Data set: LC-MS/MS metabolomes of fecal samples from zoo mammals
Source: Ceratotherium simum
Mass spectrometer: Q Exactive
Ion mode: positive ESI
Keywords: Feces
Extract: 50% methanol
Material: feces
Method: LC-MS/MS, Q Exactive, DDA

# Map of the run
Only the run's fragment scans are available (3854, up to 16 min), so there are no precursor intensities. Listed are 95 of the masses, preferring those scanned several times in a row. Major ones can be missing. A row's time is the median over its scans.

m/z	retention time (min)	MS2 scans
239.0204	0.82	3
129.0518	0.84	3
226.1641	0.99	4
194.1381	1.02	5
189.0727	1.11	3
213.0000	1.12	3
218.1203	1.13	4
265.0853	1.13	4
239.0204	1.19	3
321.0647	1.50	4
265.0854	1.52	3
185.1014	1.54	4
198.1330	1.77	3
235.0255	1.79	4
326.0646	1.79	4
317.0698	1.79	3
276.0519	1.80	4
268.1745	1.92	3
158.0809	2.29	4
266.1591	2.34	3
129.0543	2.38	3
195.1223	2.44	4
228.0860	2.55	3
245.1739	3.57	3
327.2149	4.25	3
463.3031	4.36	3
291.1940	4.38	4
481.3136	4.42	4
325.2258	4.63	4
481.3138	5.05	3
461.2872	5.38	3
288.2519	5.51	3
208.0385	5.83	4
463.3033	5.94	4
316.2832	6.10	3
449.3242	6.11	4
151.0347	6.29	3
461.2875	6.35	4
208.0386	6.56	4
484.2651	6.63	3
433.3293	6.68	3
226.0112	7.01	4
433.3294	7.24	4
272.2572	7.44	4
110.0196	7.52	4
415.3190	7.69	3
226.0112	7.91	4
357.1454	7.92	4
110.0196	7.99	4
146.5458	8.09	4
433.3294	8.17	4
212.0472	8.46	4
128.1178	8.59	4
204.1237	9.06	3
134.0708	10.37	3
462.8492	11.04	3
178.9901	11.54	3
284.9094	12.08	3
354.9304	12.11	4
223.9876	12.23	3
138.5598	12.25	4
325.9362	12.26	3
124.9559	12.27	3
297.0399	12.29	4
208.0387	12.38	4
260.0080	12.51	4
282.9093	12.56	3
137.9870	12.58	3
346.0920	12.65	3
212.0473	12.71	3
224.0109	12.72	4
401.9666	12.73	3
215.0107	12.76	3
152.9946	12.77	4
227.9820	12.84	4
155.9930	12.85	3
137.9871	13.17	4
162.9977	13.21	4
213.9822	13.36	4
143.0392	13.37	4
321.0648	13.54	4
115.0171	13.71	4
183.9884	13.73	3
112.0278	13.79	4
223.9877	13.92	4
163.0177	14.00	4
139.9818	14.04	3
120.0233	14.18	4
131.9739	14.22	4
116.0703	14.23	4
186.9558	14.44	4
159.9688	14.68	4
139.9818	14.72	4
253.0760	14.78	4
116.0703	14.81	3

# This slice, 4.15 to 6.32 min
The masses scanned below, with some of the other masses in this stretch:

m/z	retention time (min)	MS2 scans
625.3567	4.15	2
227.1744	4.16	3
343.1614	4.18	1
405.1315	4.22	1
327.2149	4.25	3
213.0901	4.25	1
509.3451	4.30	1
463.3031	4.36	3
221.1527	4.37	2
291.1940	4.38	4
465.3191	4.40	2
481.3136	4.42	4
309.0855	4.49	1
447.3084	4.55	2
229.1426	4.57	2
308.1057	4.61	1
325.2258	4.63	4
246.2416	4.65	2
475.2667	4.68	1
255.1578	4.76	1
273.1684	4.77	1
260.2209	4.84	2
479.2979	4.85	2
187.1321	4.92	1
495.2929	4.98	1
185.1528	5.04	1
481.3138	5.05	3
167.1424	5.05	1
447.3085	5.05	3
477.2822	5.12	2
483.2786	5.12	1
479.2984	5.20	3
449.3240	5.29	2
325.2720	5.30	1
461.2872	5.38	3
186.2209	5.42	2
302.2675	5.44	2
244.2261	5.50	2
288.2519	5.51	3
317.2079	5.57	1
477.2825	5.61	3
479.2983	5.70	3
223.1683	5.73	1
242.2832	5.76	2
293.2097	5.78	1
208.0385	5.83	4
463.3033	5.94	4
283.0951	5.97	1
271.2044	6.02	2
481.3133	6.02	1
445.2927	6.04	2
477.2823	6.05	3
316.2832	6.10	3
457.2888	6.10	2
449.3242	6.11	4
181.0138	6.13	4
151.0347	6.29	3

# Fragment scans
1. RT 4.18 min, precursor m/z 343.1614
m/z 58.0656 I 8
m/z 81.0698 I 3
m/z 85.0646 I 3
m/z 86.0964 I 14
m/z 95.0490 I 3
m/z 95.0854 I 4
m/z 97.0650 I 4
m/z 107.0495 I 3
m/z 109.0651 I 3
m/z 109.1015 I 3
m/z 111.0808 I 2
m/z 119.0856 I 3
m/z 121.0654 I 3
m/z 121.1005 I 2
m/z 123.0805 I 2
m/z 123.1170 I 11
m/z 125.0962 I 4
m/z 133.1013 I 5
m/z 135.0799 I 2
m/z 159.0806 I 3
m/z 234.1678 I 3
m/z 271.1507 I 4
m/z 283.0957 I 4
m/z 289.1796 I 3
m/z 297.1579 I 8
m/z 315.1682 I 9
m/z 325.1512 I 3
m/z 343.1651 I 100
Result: Losses from the precursor: H2O to 325.1512, CO to 315.1682, CH2O2 to 297.1579. By mass alone: 133.1013 C10H13+, 125.0962 C8H13O+, 123.1170 C9H15+, 123.0805 C8H11O+, 119.0856 C9H11+, 111.0808 C7H11O+, 109.1015 C8H13+, 109.0651 C7H9O+, 107.0495 C7H7O+, 97.0650 C6H9O+, 95.0854 C7H11+, 95.0490 C6H7O+, 86.0964 C5H12N+, 85.0646 C5H9O+, 81.0698 C6H9+, 58.0656 C3H8N+. Commonly read as 86.0964 (leucine or isoleucine immonium), though other structures fit. No confident formula. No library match.

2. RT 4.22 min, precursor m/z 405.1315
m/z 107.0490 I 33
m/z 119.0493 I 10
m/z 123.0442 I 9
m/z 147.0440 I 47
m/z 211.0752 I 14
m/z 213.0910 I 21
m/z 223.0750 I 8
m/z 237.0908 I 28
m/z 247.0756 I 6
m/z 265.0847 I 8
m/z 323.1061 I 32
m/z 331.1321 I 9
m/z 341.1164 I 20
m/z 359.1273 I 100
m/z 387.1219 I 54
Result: Likely formula C24H20O6 ([M+H]+, ion C24H21O6+). (p = 0.86).
Peak assignments:
387.1219: C24H19O5+ (loss of H2O)
359.1273: C23H19O4+ (loss of CH2O2)
341.1164: C23H17O3+ (loss of CH2O2 + H2O)
331.1321: C22H19O3+ (loss of C2H2O3)
323.1061: C23H15O2+
247.0756: C17H11O2+
237.0908: C16H13O2+
223.0750: C15H11O2+
213.0910: C14H13O2+
211.0752: C14H11O2+
147.0440: C9H7O2+
123.0442: C7H7O2+
119.0493: C8H7O+
107.0490: C7H7O+

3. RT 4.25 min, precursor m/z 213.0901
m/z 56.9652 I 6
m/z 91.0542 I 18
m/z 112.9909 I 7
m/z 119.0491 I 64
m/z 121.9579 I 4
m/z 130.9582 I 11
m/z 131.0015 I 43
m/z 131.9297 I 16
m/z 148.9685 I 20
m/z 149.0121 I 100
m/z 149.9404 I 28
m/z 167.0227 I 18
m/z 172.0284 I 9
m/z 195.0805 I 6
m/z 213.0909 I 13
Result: Best ion formula, uncertain: C14H13O2+. This ion alone may not settle the call. Some main peaks are unassigned, so the spectrum may be mixed.

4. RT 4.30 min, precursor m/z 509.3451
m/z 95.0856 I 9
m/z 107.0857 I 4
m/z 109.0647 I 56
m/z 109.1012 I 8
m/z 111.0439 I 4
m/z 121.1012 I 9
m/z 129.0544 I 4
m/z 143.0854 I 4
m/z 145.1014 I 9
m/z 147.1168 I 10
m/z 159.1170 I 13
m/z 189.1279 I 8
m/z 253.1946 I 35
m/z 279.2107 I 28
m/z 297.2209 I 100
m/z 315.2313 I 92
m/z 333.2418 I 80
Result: Best ion formula, uncertain: C29H49O7+. (p = 0.83).
Peak assignments:
333.2418: C21H33O3+
315.2313: C21H31O2+
279.2107: C21H27+
253.1946: C19H25+
189.1279: C13H17O+
159.1170: C12H15+
147.1168: C11H15+
145.1014: C11H13+
143.0854: C11H11+
129.0544: C6H9O3+
121.1012: C9H13+
111.0439: C6H7O2+
109.1012: C8H13+
109.0647: C7H9O+
107.0857: C8H11+
95.0856: C7H11+
Chance of each structure for C29H48O7 [M+H]+:
C=C1CC2OC(C3C(C(C)C)C(C)C(OC(=O)CCC)C(C)(O)C23)C(C)(OC(=O)CCC)CCC1O 0.18
something else 0.82

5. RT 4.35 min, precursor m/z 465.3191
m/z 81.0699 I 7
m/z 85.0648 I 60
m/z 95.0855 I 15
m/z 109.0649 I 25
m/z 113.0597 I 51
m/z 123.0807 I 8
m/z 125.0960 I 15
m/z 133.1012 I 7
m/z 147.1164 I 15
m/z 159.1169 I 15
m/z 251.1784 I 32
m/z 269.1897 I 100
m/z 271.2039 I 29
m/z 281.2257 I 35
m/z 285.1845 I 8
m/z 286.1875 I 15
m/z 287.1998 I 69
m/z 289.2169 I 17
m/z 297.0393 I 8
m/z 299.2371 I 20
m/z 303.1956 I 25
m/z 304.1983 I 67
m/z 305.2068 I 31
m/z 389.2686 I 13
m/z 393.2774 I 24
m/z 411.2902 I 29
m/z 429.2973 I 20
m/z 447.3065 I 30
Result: Likely formula C27H44O6 ([M+H]+, ion C27H45O6+). (p = 0.84). Class: Steroids and steroid derivatives.
Peak assignments:
411.2902: C27H39O3+ (loss of 3 H2O)
393.2774: C27H37O2+
389.2686: C24H37O4+ (loss of C3H8O2)
303.1956: C19H27O3+
299.2371: C21H31O+
289.2169: C19H29O2+
287.1998: C19H27O2+
251.1784: C19H23+
159.1169: C12H15+
147.1164: C11H15+
133.1012: C10H13+
125.0960: C8H13O+
123.0807: C8H11O+
113.0597: C6H9O2+
109.0649: C7H9O+
95.0855: C7H11+
85.0648: C5H9O+
81.0699: C6H9+

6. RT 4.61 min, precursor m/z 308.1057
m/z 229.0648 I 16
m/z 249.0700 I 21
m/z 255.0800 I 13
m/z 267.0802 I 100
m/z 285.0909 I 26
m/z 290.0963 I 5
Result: Candidate ion formulas, none certain: C22H14NO+ 0.70; C14H18N3O3S+ 0.30. Top candidate: [M+H]+ of C22H13NO. If C22H14NO+: fragments: 290.0963 C22H12N+, 267.0802 C20H11O+, 255.0800 C19H11O+, 229.0648 C17H9O+. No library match.

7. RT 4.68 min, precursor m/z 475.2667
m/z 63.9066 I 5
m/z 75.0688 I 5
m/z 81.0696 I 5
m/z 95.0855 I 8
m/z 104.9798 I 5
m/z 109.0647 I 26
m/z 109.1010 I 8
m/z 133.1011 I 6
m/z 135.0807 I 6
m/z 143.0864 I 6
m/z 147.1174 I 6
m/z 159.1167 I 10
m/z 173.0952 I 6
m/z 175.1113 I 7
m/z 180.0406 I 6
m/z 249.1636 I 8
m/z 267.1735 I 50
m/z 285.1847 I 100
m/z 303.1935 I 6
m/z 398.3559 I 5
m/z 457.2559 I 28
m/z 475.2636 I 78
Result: By mass alone: 159.1167 C12H15+, 147.1174 C11H15+, 135.0807 C9H11O+, 133.1011 C10H13+, 109.1010 C8H13+, 109.0647 C7H9O+, 95.0855 C7H11+. No confident formula. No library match.

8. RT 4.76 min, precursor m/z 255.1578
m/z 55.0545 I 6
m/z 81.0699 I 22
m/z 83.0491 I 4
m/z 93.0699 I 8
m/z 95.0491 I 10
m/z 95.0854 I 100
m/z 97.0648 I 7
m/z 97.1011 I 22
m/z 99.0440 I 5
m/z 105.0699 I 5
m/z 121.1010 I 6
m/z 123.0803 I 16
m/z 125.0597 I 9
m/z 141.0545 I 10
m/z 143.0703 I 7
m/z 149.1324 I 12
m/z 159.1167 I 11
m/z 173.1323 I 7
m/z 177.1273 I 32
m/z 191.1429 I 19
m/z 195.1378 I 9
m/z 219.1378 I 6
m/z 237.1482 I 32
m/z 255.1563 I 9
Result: The ion is C14H23O4+. (p = 1.00).
Peak assignments:
255.1563: C14H23O4+ precursor
237.1482: C14H21O3+ (loss of H2O)
219.1378: C14H19O2+ (loss of 2 H2O)
195.1378: C12H19O2+ (loss of C2H4O2)
191.1429: C13H19O+ (loss of CH2O2 + H2O)
177.1273: C12H17O+ (loss of C2H6O3)
173.1323: C13H17+
159.1167: C12H15+
149.1324: C11H17+
143.0703: C7H11O3+
141.0545: C7H9O3+
125.0597: C7H9O2+
123.0803: C8H11O+
121.1010: C9H13+
105.0699: C8H9+
99.0440: C5H7O2+
97.1011: C7H13+
97.0648: C6H9O+
95.0854: C7H11+
95.0491: C6H7O+
93.0699: C7H9+
83.0491: C5H7O+
81.0699: C6H9+
55.0545: C4H7+

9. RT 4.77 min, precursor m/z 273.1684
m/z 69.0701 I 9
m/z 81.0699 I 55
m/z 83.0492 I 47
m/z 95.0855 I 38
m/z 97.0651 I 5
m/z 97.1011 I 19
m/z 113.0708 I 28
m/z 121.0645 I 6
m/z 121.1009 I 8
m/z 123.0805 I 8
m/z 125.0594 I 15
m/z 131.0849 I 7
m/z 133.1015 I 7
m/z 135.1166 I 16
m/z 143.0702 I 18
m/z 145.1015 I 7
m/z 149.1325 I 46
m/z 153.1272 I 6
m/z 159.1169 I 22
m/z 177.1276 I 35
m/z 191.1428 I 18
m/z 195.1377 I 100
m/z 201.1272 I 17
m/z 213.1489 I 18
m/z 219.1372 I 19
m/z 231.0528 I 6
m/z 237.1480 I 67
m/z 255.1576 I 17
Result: Likely formula C14H24O5 ([M+H]+, ion C14H25O5+). (p = 0.85).
Peak assignments:
237.1480: C14H21O3+ (loss of 2 H2O)
219.1372: C14H19O2+ (loss of 3 H2O)
213.1489: C12H21O3+ (loss of C2H4O2)
201.1272: C14H17O+
195.1377: C12H19O2+ (loss of C2H6O3)
191.1428: C13H19O+
177.1276: C12H17O+
159.1169: C12H15+
153.1272: C10H17O+
149.1325: C11H17+
145.1015: C11H13+
143.0702: C7H11O3+
135.1166: C10H15+
133.1015: C10H13+
131.0849: C10H11+
125.0594: C7H9O2+
123.0805: C8H11O+
121.1009: C9H13+
121.0645: C8H9O+
97.1011: C7H13+
97.0651: C6H9O+
95.0855: C7H11+
83.0492: C5H7O+
81.0699: C6H9+
69.0701: C5H9+

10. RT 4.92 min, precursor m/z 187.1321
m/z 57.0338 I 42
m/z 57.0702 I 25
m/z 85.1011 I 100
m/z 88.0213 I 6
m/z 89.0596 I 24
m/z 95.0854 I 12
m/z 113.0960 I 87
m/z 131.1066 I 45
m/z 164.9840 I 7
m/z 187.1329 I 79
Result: The ion is C10H19O3+. (p = 1.00).
Peak assignments:
187.1329: C10H19O3+ precursor
131.1066: C7H15O2+ (loss of C3H4O)
113.0960: C7H13O+ (loss of C3H6O2)
95.0854: C7H11+ (loss of C3H8O3)
89.0596: C4H9O2+ (loss of C6H10O)
85.1011: C6H13+
57.0702: C4H9+
57.0338: C3H5O+

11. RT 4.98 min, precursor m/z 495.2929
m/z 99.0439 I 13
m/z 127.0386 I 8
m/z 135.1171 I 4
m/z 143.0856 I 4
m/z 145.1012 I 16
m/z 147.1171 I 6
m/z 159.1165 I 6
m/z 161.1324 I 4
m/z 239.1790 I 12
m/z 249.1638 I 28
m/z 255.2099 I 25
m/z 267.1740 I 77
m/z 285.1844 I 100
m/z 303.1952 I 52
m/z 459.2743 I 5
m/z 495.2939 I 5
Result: The ion is C27H43O8+. (p = 0.94). Class: Steroids and steroid derivatives.
Peak assignments:
495.2939: C27H43O8+ precursor
459.2743: C27H39O6+ (loss of 2 H2O)
303.1952: C19H27O3+
285.1844: C19H25O2+
267.1740: C19H23O+
255.2099: C19H27+
249.1638: C19H21+
239.1790: C18H23+
161.1324: C12H17+
159.1165: C12H15+
147.1171: C11H15+
145.1012: C11H13+
143.0856: C11H11+
135.1171: C10H15+
127.0386: C6H7O3+
99.0439: C5H7O2+

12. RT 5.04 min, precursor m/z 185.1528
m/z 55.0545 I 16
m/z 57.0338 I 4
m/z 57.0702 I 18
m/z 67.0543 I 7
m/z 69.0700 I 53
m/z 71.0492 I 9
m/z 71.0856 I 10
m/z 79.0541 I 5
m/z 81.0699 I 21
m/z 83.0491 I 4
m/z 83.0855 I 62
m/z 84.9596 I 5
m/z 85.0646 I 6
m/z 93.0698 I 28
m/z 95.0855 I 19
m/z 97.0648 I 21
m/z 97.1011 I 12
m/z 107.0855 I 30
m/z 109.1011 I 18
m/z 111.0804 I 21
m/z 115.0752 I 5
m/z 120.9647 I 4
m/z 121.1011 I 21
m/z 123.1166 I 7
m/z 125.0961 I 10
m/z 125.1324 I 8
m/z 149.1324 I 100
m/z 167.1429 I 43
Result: Likely delta-Undecalactone, CCCCCCC1CCCC(=O)O1 or a close isomer (C11H20O2, [M+H]+). (p = 0.80).
Peak assignments:
167.1429: C11H19O+ (loss of H2O)
149.1324: C11H17+ (loss of 2 H2O)
125.1324: C9H17+ (loss of C2H4O2)
125.0961: C8H13O+ (loss of C3H8O)
123.1166: C9H15+ (loss of C2H6O2)
121.1011: C9H13+
115.0752: C6H11O2+ (loss of C5H10)
111.0804: C7H11O+ (loss of C4H10O)
109.1011: C8H13+ (loss of C3H8O2)
107.0855: C8H11+
97.1011: C7H13+ (loss of C4H8O2)
97.0648: C6H9O+ (loss of C5H12O)
95.0855: C7H11+ (loss of C4H10O2)
93.0698: C7H9+
85.0646: C5H9O+
83.0855: C6H11+
83.0491: C5H7O+
81.0699: C6H9+
79.0541: C6H7+
71.0856: C5H11+
71.0492: C4H7O+
69.0700: C5H9+
67.0543: C5H7+
57.0702: C4H9+
57.0338: C3H5O+
55.0545: C4H7+
Chance of each structure:
delta-Undecalactone, CCCCCCC1CCCC(=O)O1 as [M+H]+ 0.31
11-hydroxyundecanoic acid, O=C(O)CCCCCCCCCCO as [M+H-H2O]+ 0.06
CCCCCCC1(C)CCC(=O)O1 as [M+H]+ 0.04
something else 0.59

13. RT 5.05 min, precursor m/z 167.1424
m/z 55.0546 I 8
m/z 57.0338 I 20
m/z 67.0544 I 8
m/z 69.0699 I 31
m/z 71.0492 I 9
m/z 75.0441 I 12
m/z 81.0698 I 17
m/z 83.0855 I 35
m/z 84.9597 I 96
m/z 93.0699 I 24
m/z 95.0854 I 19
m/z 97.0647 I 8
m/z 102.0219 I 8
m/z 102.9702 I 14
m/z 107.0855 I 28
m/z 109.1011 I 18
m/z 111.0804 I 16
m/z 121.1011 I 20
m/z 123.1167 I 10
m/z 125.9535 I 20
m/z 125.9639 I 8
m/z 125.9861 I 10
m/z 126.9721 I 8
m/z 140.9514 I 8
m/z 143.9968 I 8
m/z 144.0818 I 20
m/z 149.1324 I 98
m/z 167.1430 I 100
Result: Comes out with scan 12, and the two masses fit one molecule, C11H20O2, as [M+H]+ there and [M+H-H2O]+ here. The ion is then C11H19O+.
Peak assignments:
167.1430: C11H19O+ precursor
149.1324: C11H17+ (loss of H2O)
123.1167: C9H15+ (loss of C2H4O)
121.1011: C9H13+ (loss of C2H6O)
111.0804: C7H11O+ (loss of C4H8)
109.1011: C8H13+ (loss of C3H6O)
107.0855: C8H11+ (loss of C3H8O)
97.0647: C6H9O+ (loss of C5H10)
95.0854: C7H11+ (loss of C4H8O)
93.0699: C7H9+ (loss of C4H10O)
83.0855: C6H11+ (loss of C5H8O)
81.0698: C6H9+ (loss of C5H10O)
71.0492: C4H7O+ (loss of C7H12)
69.0699: C5H9+ (loss of C6H10O)
67.0544: C5H7+
57.0338: C3H5O+
55.0546: C4H7+

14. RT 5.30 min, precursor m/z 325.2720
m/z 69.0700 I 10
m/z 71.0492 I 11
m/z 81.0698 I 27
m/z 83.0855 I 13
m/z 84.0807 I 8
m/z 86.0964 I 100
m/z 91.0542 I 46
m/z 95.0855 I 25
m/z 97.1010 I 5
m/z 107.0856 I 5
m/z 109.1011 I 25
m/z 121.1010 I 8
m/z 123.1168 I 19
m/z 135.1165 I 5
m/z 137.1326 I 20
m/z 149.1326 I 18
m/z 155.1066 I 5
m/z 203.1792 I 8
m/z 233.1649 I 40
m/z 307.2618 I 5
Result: By mass alone: 149.1326 C11H17+, 137.1326 C10H17+, 135.1165 C10H15+, 123.1168 C9H15+, 121.1010 C9H13+, 109.1011 C8H13+, 107.0856 C8H11+, 95.0855 C7H11+, 91.0542 C7H7+, 86.0964 C5H12N+, 84.0807 C5H10N+, 83.0855 C6H11+, 81.0698 C6H9+, 71.0492 C4H7O+, 69.0700 C5H9+. Commonly read as 91.0542 (benzyl or tropylium), 86.0964 (leucine or isoleucine immonium), though other structures fit. No confident formula. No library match.

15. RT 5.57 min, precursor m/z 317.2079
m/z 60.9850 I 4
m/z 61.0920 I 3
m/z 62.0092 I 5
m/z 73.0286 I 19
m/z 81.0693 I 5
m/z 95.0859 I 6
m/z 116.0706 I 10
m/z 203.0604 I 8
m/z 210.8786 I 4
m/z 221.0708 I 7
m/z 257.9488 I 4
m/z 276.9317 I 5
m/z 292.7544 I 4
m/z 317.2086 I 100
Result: The ion is C18H30NaO3+. This ion alone may not settle the call.

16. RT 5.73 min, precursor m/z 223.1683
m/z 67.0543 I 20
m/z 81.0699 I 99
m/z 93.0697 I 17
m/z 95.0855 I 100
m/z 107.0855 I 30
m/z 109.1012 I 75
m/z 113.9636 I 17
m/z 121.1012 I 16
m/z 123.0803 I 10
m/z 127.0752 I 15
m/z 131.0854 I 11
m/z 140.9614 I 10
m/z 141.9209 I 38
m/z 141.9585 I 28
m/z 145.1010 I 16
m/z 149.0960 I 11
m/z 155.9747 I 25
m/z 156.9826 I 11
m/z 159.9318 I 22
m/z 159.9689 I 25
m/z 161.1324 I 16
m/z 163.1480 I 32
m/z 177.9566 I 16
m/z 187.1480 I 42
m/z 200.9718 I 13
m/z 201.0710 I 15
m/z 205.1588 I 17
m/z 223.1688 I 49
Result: Likely formula C14H22O2 ([M+H]+, ion C14H23O2+). (p = 0.77).
Peak assignments:
223.1688: C14H23O2+ precursor
205.1588: C14H21O+ (loss of H2O)
187.1480: C14H19+ (loss of 2 H2O)
163.1480: C12H19+ (loss of C2H4O2)
161.1324: C12H17+ (loss of C2H6O2)
149.0960: C10H13O+ (loss of C4H10O)
145.1010: C11H13+
127.0752: C7H11O2+ (loss of C7H12)
123.0803: C8H11O+
121.1012: C9H13+
109.1012: C8H13+
107.0855: C8H11+
95.0855: C7H11+
93.0697: C7H9+
81.0699: C6H9+
67.0543: C5H7+

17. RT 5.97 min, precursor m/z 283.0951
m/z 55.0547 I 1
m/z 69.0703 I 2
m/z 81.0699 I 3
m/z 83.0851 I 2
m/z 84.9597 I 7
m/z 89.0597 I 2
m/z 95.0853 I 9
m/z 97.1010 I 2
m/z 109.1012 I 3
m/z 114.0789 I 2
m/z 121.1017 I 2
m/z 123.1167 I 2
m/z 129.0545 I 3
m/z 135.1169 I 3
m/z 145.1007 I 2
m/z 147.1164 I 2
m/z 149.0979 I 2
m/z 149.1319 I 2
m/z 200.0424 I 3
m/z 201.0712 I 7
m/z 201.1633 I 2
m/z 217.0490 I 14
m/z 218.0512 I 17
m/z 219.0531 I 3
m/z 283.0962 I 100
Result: By mass alone: 147.1164 C11H15+, 145.1007 C11H13+, 129.0545 C6H9O3+, 123.1167 C9H15+, 121.1017 C9H13+, 109.1012 C8H13+, 97.1010 C7H13+, 95.0853 C7H11+, 89.0597 C4H9O2+, 83.0851 C6H11+, 81.0699 C6H9+, 69.0703 C5H9+, 55.0547 C4H7+. No confident formula. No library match.

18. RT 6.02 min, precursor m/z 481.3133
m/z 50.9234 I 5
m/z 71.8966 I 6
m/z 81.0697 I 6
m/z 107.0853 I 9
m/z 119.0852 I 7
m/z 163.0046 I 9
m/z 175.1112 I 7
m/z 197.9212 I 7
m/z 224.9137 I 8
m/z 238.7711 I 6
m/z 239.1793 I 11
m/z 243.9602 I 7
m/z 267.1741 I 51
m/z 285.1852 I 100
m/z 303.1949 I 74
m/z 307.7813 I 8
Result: By mass alone: 119.0852 C9H11+, 107.0853 C8H11+, 81.0697 C6H9+. No confident formula. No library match.

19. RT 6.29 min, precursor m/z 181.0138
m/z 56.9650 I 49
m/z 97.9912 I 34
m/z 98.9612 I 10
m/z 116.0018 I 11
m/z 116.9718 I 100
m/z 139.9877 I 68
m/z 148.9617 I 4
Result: Likely inorganic or metal-containing ion. (p = 0.80)

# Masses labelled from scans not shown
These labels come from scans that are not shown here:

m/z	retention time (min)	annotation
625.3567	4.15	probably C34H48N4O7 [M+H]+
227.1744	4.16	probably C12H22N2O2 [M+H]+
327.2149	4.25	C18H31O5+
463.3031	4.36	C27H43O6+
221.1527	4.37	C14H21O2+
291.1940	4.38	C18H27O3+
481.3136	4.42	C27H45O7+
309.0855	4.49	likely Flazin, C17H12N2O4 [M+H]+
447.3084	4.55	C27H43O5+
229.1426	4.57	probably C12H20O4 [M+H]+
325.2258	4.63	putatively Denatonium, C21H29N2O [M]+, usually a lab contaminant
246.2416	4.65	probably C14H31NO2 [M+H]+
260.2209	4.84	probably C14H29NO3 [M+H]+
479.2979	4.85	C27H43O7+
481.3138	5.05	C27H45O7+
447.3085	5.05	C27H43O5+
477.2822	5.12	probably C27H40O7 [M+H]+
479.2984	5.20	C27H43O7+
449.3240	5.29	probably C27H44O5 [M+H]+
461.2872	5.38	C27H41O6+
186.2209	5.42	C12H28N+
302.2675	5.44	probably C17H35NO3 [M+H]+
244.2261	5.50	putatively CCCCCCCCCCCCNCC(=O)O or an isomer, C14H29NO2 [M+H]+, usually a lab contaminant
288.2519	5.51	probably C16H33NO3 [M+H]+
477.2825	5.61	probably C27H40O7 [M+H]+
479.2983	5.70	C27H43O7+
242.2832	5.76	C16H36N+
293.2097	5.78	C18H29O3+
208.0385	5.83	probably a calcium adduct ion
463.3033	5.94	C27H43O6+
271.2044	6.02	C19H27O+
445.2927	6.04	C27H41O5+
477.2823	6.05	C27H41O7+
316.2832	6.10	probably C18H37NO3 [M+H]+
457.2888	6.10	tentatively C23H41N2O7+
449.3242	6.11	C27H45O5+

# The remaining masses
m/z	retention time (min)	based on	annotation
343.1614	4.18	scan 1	not assigned
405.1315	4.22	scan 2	probably C24H20O6 [M+H]+
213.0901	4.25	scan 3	tentatively C14H13O2+ (the spectrum may be mixed)
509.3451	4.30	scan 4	tentatively C29H49O7+
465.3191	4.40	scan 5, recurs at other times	probably C27H44O6 [M+H]+ (perhaps background, or a peak's tail)
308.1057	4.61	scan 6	not assigned
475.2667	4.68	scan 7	not assigned
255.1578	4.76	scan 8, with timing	probably [M+H-H2O]+ of the molecule that gives 273.1684 (C14H24O5)
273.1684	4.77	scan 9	probably C14H24O5 [M+H]+
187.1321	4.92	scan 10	C10H19O3+
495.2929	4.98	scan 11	C27H43O8+
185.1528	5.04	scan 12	likely delta-Undecalactone or an isomer, C11H20O2 [M+H]+
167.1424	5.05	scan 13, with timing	probably [M+H-H2O]+ of the molecule that gives 185.1528 (likely delta-Undecalactone or an isomer)
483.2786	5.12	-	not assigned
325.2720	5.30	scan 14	not assigned
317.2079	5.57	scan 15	probably C18H30NaO3+
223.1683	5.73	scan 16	probably C14H22O2 [M+H]+
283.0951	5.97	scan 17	not assigned
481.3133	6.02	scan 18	not assigned
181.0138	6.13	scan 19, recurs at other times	probably an inorganic or metal-containing ion (perhaps background, or a peak's tail)
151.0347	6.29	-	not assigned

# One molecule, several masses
- At 4.77 min, 2 masses probably come from one molecule, C14H24O5: 273.1684 [M+H]+ and 255.1578 [M+H-H2O]+.
- At 5.04 min, 2 masses probably come from one molecule, likely delta-Undecalactone or an isomer (C11H20O2): 185.1528 [M+H]+ and 167.1424 [M+H-H2O]+.